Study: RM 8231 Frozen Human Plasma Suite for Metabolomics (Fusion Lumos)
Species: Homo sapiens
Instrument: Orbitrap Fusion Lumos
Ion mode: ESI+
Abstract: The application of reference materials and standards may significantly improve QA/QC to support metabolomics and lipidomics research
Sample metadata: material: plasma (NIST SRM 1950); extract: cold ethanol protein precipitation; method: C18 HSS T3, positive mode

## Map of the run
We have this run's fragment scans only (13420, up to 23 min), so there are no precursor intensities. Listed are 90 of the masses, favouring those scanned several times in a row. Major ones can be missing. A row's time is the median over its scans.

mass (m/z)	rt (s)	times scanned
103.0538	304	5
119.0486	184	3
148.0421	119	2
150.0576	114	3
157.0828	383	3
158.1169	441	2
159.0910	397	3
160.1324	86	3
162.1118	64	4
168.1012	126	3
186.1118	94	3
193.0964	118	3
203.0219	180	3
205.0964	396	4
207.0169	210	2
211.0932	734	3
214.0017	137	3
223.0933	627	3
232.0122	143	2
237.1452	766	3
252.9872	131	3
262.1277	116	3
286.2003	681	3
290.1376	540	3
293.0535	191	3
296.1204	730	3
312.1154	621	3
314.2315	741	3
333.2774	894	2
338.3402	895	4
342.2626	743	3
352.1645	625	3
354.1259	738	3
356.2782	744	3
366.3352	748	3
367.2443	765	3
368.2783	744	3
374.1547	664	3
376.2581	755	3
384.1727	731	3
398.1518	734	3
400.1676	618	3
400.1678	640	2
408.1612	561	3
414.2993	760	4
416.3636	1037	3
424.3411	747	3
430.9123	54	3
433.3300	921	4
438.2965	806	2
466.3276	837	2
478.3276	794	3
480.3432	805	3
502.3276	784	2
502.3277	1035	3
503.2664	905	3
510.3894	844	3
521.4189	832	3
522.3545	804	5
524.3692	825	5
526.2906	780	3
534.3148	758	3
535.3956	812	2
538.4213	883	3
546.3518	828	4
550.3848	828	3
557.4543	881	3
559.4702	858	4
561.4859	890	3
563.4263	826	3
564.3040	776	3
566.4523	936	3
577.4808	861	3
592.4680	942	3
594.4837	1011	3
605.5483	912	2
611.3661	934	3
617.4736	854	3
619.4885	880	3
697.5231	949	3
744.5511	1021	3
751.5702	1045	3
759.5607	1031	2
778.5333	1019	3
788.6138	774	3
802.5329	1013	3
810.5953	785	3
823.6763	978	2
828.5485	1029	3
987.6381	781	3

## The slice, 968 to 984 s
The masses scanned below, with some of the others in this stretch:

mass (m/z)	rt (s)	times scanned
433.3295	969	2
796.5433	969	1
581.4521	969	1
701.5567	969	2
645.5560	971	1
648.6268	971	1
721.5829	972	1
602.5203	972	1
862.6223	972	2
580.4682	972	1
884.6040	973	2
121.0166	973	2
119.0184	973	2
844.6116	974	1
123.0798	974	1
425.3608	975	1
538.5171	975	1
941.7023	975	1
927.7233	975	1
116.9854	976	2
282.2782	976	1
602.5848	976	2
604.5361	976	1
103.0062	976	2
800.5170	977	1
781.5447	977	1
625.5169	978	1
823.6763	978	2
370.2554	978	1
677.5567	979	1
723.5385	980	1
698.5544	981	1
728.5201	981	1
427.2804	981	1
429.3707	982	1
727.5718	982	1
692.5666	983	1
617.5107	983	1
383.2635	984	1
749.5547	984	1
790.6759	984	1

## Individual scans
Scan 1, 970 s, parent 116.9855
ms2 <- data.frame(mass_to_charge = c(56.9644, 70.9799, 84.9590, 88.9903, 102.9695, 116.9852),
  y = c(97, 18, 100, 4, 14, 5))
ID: Likely inorganic or metal-containing ion. (p = 0.80)

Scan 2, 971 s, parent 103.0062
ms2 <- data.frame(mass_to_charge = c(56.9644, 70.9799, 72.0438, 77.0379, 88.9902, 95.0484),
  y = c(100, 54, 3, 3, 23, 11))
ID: Likely calcium adduct ion: CaC2H7O2+. (p = 0.87)

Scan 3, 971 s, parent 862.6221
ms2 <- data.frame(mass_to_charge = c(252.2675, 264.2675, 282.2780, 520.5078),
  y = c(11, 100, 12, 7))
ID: Fragments: 282.2780 C18H36NO+, 264.2675 C18H34N+, 252.2675 C17H34N+. [M+H]+ of C46H87NO13. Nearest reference: Hex2Cer 18:1;O2/16:0; the fit is partial. Double-bond positions are not determined.

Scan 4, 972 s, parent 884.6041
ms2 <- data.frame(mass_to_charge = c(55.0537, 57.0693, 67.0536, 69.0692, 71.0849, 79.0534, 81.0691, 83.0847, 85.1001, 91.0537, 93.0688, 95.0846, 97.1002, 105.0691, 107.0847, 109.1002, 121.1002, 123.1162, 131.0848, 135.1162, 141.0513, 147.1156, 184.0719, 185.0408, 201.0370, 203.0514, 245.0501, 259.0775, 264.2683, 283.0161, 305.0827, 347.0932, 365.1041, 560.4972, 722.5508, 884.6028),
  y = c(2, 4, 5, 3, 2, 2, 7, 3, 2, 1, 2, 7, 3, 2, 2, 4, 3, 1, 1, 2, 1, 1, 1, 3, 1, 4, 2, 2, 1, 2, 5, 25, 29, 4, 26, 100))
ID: Comes out with scan 3, and together they fit one molecule, C46H87NO13, as [M+H]+ there and [M+Na]+ here. The ion is then C46H87NNaO13+.

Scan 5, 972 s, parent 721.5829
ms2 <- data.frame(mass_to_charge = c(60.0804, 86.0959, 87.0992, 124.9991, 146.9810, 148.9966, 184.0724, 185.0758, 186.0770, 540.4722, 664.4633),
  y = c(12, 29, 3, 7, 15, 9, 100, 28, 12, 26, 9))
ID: Best ion formula, uncertain: C39H82N2O7P+. (p = 0.61)

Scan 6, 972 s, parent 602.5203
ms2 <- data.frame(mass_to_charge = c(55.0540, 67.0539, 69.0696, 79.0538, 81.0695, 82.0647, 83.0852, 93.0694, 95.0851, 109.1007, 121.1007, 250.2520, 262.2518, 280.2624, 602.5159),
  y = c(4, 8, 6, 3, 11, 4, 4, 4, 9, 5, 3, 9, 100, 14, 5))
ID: Small ions: 109.1007 C8H13+, 95.0851 C7H11+, 81.0695 C6H9+, 69.0696 C5H9+, 67.0539 C5H7+.

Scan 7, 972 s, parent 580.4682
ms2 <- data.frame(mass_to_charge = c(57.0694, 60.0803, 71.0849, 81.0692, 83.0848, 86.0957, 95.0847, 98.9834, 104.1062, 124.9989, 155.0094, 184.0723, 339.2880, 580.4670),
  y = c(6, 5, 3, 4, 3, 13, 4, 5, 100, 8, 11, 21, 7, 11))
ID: C31H67NO6P+; most likely C31H66NO6P as [M+H]+. No structure assigned. (p = 0.95)

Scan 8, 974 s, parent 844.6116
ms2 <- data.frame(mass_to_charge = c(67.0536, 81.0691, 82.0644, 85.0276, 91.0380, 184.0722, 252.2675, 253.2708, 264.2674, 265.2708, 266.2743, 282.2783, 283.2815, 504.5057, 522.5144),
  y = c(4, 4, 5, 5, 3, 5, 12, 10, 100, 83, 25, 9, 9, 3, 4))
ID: Tentatively the lipid Hex2Cer 34:1;O2 (C46H87NO13, [M+H-H2O]+). (p = 0.54)

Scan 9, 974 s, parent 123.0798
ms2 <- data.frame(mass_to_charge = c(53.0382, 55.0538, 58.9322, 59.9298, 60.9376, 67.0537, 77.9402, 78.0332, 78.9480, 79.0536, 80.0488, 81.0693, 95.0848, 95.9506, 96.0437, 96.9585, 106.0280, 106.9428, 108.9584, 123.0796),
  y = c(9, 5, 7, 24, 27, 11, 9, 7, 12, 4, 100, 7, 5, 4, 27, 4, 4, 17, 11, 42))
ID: Best ion formula, uncertain: C8H11O+. May be an in-source fragment. Much of the strong signal is not assigned to this ion.

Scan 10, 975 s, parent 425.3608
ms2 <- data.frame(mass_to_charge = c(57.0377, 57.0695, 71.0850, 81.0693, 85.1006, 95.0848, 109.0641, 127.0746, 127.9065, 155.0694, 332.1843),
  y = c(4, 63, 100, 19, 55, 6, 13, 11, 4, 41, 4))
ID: Neutral formula C26H48O4 ([M+H]+); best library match DINCH, SMILES CC(C)CCCCCCOC(=O)C1CCCCC1C(=O)OCCCCCCC(C)C.

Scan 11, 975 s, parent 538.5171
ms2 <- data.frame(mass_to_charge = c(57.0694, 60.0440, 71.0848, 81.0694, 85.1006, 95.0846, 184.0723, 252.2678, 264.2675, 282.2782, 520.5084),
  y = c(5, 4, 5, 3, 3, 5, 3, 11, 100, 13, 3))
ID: Lipid: Cer 18:1;O2/16:0 (C34H67NO3, [M+H]+). Double-bond positions are not determined.

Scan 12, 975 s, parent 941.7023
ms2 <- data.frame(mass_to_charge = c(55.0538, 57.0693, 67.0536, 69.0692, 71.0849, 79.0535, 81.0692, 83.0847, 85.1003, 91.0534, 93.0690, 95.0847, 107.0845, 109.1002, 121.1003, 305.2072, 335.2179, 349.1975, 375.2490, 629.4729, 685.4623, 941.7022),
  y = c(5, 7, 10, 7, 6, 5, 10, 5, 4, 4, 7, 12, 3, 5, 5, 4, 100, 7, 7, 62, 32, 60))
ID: Peaks explained: 685.4623 C39H66NaO8+, 335.2179 C18H32NaO4+, 95.0847 C7H11+. Best ion formula, uncertain: C55H98NaO10+.

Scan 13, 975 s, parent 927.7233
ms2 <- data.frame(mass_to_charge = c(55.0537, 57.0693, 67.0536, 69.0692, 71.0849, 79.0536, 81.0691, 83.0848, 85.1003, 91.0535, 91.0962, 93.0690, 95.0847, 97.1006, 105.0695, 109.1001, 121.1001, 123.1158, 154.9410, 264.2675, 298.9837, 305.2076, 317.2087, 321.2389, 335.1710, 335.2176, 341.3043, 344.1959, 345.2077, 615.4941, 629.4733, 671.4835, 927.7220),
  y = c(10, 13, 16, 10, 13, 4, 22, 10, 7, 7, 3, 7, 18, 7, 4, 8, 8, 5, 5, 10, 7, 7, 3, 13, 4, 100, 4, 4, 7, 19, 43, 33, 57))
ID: Fragments: 671.4835 C39H68NaO7+, 629.4733 C39H65O6+, 615.4941 C39H67O5+, 335.2176 C18H32NaO4+, 95.0847 C7H11+, 81.0691 C6H9+. Best ion formula, uncertain: C55H100NaO9+.

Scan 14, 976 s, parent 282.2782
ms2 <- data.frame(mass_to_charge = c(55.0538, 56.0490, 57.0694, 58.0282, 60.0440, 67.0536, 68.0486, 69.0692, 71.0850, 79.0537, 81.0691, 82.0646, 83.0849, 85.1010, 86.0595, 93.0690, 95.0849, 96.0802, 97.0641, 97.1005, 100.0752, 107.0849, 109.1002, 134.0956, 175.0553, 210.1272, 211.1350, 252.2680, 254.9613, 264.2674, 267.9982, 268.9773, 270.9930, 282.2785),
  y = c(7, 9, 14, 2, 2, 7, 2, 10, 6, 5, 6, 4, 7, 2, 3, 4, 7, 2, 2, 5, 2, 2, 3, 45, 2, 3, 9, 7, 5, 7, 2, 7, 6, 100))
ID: Losses from the precursor: H2O to 264.2674, CH2O to 252.2680. Ion formula C18H36NO+; adduct and structure open. May be an in-source fragment. (p = 1.00)

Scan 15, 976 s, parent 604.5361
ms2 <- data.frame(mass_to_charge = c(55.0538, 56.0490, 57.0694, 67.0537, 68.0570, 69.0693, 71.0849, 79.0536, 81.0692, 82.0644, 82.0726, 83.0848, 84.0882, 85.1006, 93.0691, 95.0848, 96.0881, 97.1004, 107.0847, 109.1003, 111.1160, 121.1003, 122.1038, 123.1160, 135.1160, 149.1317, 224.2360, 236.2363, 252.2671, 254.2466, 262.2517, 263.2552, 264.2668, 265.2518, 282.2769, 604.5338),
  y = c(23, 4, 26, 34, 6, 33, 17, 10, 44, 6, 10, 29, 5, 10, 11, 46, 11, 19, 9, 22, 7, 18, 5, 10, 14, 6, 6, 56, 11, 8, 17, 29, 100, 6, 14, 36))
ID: Small ions: 95.0848 C7H11+, 83.0848 C6H11+, 81.0692 C6H9+, 69.0693 C5H9+, 67.0537 C5H7+.

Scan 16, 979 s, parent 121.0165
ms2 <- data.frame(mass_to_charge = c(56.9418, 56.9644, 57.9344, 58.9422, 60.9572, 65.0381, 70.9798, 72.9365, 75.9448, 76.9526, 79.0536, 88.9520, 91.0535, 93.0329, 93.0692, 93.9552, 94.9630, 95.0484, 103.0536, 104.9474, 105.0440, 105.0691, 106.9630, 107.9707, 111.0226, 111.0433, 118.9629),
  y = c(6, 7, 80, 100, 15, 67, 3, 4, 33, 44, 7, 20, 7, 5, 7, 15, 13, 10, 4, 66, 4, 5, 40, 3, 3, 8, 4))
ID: Likely inorganic or metal-containing ion. (p = 0.80)

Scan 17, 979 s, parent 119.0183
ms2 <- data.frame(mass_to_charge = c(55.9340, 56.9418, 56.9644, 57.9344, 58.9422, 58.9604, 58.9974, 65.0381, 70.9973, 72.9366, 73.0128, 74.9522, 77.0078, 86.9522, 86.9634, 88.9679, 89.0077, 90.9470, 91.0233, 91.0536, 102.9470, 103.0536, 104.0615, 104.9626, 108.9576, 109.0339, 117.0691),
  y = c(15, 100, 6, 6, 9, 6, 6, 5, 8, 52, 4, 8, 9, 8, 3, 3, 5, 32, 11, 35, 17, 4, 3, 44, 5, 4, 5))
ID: Likely inorganic or metal-containing ion. This scan alone may not settle the call. (p = 0.78)

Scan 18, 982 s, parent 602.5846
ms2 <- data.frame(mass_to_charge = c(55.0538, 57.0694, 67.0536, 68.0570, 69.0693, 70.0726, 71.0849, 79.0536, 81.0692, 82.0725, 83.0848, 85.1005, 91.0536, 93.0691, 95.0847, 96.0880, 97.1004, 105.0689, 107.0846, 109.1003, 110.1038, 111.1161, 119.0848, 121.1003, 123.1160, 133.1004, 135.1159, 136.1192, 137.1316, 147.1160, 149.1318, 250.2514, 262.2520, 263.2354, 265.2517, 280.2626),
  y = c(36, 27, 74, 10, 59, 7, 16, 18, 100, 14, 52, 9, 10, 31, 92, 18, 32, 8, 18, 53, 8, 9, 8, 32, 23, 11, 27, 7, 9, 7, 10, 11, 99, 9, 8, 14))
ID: C40H76NO2+; most likely C40H77NO3 as [M+H-H2O]+. No structure assigned. (p = 0.84)

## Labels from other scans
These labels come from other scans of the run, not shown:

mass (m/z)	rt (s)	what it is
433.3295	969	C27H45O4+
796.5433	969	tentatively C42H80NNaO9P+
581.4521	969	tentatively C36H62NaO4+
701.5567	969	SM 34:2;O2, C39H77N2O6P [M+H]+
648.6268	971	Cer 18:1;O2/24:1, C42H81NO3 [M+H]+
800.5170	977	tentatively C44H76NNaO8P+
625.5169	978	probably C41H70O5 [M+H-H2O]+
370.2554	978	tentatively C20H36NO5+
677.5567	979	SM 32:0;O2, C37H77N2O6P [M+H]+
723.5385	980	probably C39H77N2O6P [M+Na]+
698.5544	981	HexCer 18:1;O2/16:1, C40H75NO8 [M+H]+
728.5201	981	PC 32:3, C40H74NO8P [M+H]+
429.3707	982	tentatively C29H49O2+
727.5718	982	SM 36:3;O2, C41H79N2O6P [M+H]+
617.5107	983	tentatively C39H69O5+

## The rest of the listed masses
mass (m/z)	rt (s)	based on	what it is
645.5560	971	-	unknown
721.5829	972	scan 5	tentatively C39H82N2O7P+
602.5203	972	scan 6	unknown
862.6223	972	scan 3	tentatively Hex2Cer 18:1;O2/16:0 or an isomer, C46H87NO13 [M+H]+
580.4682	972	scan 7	probably C31H66NO6P [M+H]+
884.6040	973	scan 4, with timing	probably [M+Na]+ of the molecule that gives 862.6223 (tentatively Hex2Cer 18:1;O2/16:0 or an isomer)
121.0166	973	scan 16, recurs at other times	probably an inorganic or metal-containing ion (perhaps background, or a peak's tail)
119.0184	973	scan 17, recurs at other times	probably an inorganic or metal-containing ion (perhaps background, or a peak's tail)
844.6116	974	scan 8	tentatively Hex2Cer 34:1;O2, C46H87NO13 [M+H-H2O]+
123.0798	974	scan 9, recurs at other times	tentatively C8H11O+ (the spectrum may be mixed) (perhaps background, or a peak's tail)
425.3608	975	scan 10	putatively DINCH, C26H48O4 [M+H]+, usually a lab contaminant
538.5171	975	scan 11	Cer 18:1;O2/16:0, C34H67NO3 [M+H]+
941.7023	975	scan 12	tentatively C55H98NaO10+
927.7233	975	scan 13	tentatively C55H100NaO9+
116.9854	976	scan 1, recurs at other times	probably an inorganic or metal-containing ion (perhaps background, or a peak's tail)
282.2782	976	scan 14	C18H36NO+
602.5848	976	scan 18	probably C40H77NO3 [M+H-H2O]+
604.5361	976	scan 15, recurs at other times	unknown (perhaps background, or a peak's tail)
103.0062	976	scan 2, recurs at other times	probably a calcium adduct ion (perhaps background, or a peak's tail)
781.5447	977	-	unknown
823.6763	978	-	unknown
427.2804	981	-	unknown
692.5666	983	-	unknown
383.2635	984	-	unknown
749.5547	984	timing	probably [M+Na]+ of the molecule that gives 727.5718 (SM 36:3;O2)
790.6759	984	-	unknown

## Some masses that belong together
- At 972 s, 2 masses probably come from one molecule, tentatively Hex2Cer 18:1;O2/16:0 or an isomer (C46H87NO13): 862.6223 [M+H]+ and 884.6040 [M+Na]+.
- At 982 s, 2 masses probably come from one molecule, SM 36:3;O2 (C41H79N2O6P): 727.5718 [M+H]+ and 749.5547 [M+Na]+.